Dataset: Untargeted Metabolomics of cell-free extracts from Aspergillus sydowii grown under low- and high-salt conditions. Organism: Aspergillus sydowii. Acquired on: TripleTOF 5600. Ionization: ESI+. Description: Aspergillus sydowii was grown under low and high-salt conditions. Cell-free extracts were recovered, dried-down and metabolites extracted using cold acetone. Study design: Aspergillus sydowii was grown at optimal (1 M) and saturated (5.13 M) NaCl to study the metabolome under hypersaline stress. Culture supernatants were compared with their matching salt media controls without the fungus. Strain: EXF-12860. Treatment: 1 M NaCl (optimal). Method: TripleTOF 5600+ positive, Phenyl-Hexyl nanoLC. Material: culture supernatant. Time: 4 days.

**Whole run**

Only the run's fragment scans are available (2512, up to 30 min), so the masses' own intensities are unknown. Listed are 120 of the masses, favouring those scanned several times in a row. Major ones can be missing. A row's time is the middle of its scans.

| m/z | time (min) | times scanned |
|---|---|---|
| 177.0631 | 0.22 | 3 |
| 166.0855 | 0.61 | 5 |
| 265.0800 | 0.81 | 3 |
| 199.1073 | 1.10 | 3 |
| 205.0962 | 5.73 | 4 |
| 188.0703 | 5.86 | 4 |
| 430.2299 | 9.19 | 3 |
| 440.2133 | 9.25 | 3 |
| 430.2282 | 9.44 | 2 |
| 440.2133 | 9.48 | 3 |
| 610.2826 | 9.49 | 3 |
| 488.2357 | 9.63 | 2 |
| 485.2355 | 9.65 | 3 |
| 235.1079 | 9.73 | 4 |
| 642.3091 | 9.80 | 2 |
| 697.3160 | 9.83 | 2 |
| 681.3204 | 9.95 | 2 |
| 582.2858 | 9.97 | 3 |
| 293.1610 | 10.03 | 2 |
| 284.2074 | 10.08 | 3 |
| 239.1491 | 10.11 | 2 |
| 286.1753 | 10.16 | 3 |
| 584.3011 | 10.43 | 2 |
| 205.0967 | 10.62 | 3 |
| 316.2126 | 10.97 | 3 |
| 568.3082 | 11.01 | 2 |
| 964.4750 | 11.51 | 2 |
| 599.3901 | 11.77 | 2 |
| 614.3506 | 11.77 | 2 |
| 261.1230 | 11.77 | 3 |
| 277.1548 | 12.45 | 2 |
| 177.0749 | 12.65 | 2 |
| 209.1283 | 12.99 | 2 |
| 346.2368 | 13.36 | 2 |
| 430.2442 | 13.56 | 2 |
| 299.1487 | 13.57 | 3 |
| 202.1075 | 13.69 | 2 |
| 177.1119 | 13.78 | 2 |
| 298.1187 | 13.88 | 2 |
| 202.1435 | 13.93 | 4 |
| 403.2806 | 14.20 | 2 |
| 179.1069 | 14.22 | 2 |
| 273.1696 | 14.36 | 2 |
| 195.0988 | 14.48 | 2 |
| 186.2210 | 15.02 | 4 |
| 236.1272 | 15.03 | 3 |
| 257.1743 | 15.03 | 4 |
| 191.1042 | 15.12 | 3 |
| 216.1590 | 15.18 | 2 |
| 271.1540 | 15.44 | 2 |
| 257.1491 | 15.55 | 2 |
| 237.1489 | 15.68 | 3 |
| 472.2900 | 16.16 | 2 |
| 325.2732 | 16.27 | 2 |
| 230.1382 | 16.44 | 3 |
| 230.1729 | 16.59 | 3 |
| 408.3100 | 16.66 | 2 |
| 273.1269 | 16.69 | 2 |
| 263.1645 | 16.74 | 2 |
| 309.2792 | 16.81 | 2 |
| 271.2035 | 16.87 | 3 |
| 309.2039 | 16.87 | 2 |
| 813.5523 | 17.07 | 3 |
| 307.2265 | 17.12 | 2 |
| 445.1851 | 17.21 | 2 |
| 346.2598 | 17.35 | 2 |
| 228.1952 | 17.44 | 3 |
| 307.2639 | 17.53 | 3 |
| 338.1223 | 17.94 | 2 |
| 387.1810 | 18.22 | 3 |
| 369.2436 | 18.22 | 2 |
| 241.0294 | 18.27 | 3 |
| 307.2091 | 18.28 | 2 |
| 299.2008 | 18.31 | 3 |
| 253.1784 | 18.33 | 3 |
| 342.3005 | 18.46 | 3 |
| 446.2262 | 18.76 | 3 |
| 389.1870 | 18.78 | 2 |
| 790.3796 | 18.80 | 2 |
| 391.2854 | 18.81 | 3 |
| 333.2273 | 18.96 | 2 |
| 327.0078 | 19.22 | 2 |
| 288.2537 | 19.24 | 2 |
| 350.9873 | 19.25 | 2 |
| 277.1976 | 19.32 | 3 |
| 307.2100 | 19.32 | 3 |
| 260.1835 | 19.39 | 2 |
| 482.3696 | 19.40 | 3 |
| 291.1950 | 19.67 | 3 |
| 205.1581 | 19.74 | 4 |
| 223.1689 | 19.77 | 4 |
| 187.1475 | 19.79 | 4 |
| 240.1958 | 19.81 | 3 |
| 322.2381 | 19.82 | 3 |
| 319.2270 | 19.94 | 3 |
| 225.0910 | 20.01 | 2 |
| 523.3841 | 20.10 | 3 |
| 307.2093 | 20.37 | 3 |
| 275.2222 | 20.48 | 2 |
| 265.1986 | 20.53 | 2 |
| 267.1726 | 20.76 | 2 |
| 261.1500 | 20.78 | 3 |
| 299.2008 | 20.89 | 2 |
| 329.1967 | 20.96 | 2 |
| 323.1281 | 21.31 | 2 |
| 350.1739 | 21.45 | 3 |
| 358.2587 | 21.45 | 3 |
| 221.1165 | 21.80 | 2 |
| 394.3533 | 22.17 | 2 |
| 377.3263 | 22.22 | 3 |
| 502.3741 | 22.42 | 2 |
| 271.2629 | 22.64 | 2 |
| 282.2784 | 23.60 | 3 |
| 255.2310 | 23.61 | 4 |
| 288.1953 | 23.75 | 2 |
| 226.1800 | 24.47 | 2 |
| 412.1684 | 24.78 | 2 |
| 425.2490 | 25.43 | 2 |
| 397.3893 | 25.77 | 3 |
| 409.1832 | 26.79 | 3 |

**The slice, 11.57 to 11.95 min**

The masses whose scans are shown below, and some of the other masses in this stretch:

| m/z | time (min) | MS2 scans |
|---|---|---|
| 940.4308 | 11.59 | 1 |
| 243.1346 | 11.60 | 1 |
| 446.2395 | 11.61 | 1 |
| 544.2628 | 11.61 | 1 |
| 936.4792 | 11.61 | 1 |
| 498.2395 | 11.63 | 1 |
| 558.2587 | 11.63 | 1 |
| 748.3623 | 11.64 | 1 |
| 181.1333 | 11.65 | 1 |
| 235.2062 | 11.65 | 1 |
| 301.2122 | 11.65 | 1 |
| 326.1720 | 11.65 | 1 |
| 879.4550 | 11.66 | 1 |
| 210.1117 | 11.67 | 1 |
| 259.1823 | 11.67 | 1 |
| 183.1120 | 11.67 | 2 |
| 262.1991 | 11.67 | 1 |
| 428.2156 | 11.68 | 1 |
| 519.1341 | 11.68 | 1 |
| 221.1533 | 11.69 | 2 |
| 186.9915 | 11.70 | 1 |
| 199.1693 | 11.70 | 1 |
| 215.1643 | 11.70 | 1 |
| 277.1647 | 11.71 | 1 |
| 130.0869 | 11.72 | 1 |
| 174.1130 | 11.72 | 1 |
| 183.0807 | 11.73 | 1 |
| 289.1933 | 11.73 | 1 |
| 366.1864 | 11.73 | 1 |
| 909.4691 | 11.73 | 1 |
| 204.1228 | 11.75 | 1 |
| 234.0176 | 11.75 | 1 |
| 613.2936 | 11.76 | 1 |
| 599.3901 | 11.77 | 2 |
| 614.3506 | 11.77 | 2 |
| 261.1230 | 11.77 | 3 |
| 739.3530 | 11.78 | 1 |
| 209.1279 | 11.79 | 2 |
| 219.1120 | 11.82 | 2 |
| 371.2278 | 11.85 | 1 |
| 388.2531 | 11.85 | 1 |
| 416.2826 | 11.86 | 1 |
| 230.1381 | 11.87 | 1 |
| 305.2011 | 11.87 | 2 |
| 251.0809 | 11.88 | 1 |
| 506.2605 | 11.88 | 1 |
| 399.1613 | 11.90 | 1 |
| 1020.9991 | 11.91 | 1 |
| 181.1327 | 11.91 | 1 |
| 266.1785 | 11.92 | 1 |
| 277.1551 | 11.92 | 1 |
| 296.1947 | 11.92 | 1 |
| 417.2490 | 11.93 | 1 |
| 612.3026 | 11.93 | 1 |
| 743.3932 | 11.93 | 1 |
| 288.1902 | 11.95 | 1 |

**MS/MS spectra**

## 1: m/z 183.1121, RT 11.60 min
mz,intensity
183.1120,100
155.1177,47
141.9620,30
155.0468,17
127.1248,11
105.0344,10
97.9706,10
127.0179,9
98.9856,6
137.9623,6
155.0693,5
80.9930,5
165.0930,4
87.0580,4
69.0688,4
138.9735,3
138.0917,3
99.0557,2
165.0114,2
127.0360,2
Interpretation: Neutral losses: CO to 155.1177. By mass alone: 127.1248 C7H15N2+, 69.0688 C5H9+.

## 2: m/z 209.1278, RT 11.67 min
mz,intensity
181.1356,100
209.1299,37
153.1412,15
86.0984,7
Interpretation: Ion formula probably C11H17N2O2+.
Peak assignments:
- 209.1299 C11H17N2O2+ precursor
- 181.1356 C10H17N2O+ (loss of CO)

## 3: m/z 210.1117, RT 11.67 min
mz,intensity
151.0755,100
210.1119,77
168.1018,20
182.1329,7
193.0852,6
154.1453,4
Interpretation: Level 2: C11H15NO3 | [M+H]+ | COc1cc(CCNC(C)=O)ccc1O.
Peak assignments:
- 210.1119 C11H16NO3+ precursor
- 193.0852 C11H13O3+ (loss of NH3)
- 168.1018 C9H14NO2+ (loss of C2H2O)
- 151.0755 C9H11O2+ (piece *CCc1ccc(O)c(OC)c1)

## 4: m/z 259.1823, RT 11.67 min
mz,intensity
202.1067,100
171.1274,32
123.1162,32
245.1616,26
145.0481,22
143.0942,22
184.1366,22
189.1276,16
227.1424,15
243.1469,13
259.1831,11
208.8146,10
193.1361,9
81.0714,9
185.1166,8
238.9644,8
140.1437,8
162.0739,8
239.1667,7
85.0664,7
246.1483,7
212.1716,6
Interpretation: By mass alone: 140.1437 C9H18N+, 85.0664 C5H9O+, 81.0714 C6H9+.

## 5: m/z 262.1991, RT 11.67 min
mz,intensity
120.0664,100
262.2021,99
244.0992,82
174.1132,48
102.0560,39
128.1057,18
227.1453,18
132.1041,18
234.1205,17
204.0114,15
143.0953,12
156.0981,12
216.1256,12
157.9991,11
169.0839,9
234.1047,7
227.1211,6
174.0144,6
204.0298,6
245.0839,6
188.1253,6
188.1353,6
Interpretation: Unknown.

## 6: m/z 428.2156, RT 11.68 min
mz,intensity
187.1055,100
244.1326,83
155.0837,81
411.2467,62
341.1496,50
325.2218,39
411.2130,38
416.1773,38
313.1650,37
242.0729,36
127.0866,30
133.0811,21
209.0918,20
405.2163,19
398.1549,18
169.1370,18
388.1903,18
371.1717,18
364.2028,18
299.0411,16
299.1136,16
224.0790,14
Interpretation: Neutral losses: CH2O2 + H2O to 364.2028.

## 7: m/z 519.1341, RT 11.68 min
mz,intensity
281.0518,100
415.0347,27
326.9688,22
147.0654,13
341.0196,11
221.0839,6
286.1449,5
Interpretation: Likely siloxane background ion.

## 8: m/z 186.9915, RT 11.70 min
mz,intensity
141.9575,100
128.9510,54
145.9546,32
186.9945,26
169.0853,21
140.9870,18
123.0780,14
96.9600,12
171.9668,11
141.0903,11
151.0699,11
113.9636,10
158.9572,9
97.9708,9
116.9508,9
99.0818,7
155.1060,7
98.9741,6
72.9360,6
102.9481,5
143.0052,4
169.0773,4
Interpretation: Likely inorganic or metal-containing ion.

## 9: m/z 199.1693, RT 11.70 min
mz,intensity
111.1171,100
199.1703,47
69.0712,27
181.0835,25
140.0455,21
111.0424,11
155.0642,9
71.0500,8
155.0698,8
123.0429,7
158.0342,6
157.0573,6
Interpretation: The ion is C12H23O2+.
Peak assignments:
- 199.1703 C12H23O2+ precursor
- 111.1171 C8H15+ (loss of C4H8O2)
- 71.0500 C4H7O+ (loss of C8H16O)
- 69.0712 C5H9+ (loss of C7H14O2)

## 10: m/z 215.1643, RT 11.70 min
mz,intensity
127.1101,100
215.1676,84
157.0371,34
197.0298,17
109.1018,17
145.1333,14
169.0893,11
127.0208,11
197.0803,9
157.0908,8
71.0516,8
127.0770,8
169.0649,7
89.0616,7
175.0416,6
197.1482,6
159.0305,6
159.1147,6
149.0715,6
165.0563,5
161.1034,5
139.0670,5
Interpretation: By mass alone: 127.0770 C7H11O2+, 109.1018 C8H13+.

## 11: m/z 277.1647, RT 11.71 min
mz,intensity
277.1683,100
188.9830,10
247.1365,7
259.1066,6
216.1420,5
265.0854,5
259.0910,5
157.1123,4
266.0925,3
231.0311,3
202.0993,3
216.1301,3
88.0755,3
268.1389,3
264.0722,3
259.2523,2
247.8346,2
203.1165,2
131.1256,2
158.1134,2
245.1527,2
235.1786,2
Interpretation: By mass alone: 88.0755 C4H10NO+.

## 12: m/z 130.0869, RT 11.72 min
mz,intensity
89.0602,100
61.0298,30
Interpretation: The ion is C6H12NO2+.
Peak assignments:
- 89.0602 C4H9O2+ (loss of C2H3N)
- 61.0298 C2H5O2+ (loss of C4H7N)

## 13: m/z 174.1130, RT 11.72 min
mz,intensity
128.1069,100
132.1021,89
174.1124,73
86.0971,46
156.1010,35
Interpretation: [M+H]+ of C8H15NO3; a weak lead is N-acetyl-l-leucine, CC(=O)NC(CC(C)C)C(=O)O or something close to it.
Peak assignments:
- 174.1124 C8H16NO3+ precursor
- 156.1010 C8H14NO2+ (loss of H2O)
- 132.1021 C6H14NO2+ (loss of C2H2O)
- 128.1069 C7H14NO+ (loss of CH2O2)
- 86.0971 C5H12N+ (loss of C3H4O3)

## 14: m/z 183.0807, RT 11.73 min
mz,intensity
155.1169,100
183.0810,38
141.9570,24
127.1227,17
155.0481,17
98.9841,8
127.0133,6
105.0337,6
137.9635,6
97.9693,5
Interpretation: Ion formula probably C13H11O+.

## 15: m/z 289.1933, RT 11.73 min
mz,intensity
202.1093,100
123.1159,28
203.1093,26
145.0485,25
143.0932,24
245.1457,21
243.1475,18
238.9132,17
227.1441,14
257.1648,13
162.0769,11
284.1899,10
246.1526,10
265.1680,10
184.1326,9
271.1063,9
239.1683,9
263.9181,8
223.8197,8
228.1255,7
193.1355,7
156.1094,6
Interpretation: Ranked ion formulas (unconfirmed): C17H25N2O2+ 0.08.

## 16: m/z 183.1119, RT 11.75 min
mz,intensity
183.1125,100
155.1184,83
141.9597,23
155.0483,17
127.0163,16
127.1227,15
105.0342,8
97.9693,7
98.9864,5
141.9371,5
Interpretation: Neutral losses: CO to 155.1184. By mass alone: 127.1227 C7H15N2+. Ranked ion formulas (unconfirmed): C9H15N2O2+ 0.43.

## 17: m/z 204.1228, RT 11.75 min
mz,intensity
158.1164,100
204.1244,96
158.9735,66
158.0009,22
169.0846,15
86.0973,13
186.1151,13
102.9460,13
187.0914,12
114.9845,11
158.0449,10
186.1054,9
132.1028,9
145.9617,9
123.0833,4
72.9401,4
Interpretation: Ion formula probably C9H18NO4+.

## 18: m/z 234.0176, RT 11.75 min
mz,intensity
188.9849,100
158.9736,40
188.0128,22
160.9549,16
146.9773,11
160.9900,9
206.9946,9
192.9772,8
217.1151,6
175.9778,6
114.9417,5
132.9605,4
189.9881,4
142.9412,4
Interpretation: Likely inorganic or metal-containing ion. A better scan would help confirm this.

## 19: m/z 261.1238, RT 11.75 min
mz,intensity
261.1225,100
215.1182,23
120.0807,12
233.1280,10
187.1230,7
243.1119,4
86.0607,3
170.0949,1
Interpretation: [M+H]+ of C14H16N2O3; probably cyclo(-L-Phe-D-6-Hyp), O=C1C(Cc2ccccc2)N=C(O)C2(O)CCCN12 or a near isomer.
Peak assignments:
- 261.1225 C14H17N2O3+ precursor
- 243.1119 C14H15N2O2+ (loss of H2O)
- 233.1280 C13H17N2O2+ (loss of CO)
- 215.1182 C13H15N2O+ (loss of CH2O2)
- 187.1230 C12H15N2+ (loss of C2H2O3)
- 120.0807 C8H10N+ (loss of C6H7NO3)
- 86.0607 C4H8NO+ (loss of C10H9NO2)

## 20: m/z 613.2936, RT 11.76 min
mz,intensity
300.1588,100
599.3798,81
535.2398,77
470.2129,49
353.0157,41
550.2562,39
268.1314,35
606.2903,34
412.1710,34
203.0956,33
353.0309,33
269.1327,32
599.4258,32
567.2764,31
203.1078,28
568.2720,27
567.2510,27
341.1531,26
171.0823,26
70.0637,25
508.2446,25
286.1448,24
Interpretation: Neutral losses: CH3NO to 568.2720, C2H6O to 567.2510. By mass alone: 70.0637 C4H8N+.

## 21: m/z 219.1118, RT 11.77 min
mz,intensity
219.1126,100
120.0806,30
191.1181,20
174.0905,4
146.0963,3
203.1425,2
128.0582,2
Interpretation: C12H15N2O2+; most likely C12H14N2O2 as [M+H]+. No structure assigned.
Peak assignments:
- 219.1126 C12H15N2O2+ precursor
- 191.1181 C11H15N2O+ (loss of CO)
- 174.0905 C11H12NO+ (loss of CH3NO)
- 146.0963 C10H12N+ (loss of C2H3NO2)
- 120.0806 C8H10N+ (loss of C4H5NO2)
Ranked candidates for C12H14N2O2 [M+H]+:
- 0.48 Cyclo(L-Phe-Ala), CC1NC(=O)C(Cc2ccccc2)NC1=O
- 0.52 other

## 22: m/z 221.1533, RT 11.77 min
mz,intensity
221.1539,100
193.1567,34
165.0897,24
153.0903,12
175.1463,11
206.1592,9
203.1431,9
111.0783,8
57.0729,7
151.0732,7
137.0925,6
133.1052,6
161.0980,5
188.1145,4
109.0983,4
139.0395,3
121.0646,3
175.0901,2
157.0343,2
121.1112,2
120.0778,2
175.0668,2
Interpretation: Neutral losses: H2O to 203.1431, C4H8 to 165.0897, C5H8 to 153.0903.

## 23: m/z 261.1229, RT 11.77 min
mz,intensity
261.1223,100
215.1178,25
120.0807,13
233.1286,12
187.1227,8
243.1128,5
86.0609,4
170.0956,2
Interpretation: The ion is C14H17N2O3+.
Peak assignments:
- 261.1223 C14H17N2O3+ precursor
- 243.1128 C14H15N2O2+ (loss of H2O)
- 233.1286 C13H17N2O2+ (loss of CO)
- 215.1178 C13H15N2O+ (loss of CH2O2)
- 187.1227 C12H15N2+ (loss of C2H2O3)
- 170.0956 C12H12N+ (loss of C2H5NO3)
- 120.0807 C8H10N+ (loss of C6H7NO3)
- 86.0609 C4H8NO+ (loss of C10H9NO2)

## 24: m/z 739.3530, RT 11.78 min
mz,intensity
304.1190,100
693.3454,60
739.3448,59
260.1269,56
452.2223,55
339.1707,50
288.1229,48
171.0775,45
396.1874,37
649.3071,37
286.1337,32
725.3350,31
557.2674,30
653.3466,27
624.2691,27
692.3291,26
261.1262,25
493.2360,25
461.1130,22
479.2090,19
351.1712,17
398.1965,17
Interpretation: Neutral losses: CH2O2 to 693.3454.

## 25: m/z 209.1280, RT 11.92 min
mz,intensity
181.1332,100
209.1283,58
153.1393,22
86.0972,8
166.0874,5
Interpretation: Ion formula probably C11H17N2O2+.
Peak assignments:
- 209.1283 C11H17N2O2+ precursor
- 181.1332 C10H17N2O+ (loss of CO)
- 166.0874 C9H12NO2+ (loss of C2H5N)
- 153.1393 C9H17N2+ (loss of C2O2)
- 86.0972 C5H12N+ (loss of C6H5NO2)

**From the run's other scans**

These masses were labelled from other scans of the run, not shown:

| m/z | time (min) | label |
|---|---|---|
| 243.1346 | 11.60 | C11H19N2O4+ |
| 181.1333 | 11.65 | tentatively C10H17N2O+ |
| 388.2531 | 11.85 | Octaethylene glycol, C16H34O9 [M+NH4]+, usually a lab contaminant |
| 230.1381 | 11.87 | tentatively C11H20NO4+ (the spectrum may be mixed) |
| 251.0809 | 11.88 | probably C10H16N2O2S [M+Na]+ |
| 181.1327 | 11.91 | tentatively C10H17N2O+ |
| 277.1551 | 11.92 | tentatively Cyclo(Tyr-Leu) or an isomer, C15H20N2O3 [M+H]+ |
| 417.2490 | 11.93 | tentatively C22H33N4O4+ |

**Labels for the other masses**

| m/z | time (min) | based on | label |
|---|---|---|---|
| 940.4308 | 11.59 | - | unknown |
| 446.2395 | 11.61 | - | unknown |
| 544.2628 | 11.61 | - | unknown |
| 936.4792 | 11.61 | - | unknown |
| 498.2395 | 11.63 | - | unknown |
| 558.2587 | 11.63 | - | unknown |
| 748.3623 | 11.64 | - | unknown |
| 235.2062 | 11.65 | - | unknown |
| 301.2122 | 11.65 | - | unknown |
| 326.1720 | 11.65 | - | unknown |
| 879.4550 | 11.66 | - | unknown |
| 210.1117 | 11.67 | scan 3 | putatively COc1cc(CCNC(C)=O)ccc1O, C11H15NO3 [M+H]+ |
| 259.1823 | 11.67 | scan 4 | unknown |
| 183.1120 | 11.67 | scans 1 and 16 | unknown |
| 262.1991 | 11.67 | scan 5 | unknown |
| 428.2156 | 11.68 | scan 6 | unknown |
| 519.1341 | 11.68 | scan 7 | probably a siloxane background ion |
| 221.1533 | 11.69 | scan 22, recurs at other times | unknown (perhaps background, or a peak's tail) |
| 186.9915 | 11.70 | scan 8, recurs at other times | probably an inorganic or metal-containing ion (perhaps background, or a peak's tail) |
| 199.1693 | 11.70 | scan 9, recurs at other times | C12H23O2+ (perhaps background, or a peak's tail) |
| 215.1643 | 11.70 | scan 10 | unknown |
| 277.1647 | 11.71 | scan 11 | unknown |
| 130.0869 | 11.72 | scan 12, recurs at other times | C6H12NO2+ (perhaps background, or a peak's tail) |
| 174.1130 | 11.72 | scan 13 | tentatively N-acetyl-l-leucine or an isomer, C8H15NO3 [M+H]+ |
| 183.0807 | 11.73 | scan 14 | tentatively C13H11O+ |
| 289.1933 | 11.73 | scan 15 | unknown |
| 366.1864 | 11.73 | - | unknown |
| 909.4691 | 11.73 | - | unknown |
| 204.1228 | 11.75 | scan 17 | tentatively C9H18NO4+ |
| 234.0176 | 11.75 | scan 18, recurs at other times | probably an inorganic or metal-containing ion (perhaps background, or a peak's tail) |
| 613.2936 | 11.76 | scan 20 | unknown |
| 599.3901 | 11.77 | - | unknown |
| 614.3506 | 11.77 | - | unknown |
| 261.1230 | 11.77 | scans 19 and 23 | likely cyclo(-L-Phe-D-6-Hyp) or an isomer, C14H16N2O3 [M+H]+ |
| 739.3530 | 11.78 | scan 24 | unknown |
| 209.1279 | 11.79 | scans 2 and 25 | tentatively C11H17N2O2+ |
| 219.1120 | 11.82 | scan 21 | probably C12H14N2O2 [M+H]+ |
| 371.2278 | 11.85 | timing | probably [M+H]+ of the molecule that gives 388.2531 (Octaethylene glycol), usually a lab contaminant |
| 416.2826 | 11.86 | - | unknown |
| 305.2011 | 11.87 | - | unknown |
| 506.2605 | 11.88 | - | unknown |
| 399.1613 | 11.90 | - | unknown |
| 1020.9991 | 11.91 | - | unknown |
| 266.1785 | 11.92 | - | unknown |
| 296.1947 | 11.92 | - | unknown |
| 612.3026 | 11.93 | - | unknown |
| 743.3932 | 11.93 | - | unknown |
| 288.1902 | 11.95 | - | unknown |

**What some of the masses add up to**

- At 11.85 min, 2 masses probably come from one molecule, Octaethylene glycol (C16H34O9), usually a lab contaminant: 388.2531 [M+NH4]+ and 371.2278 [M+H]+.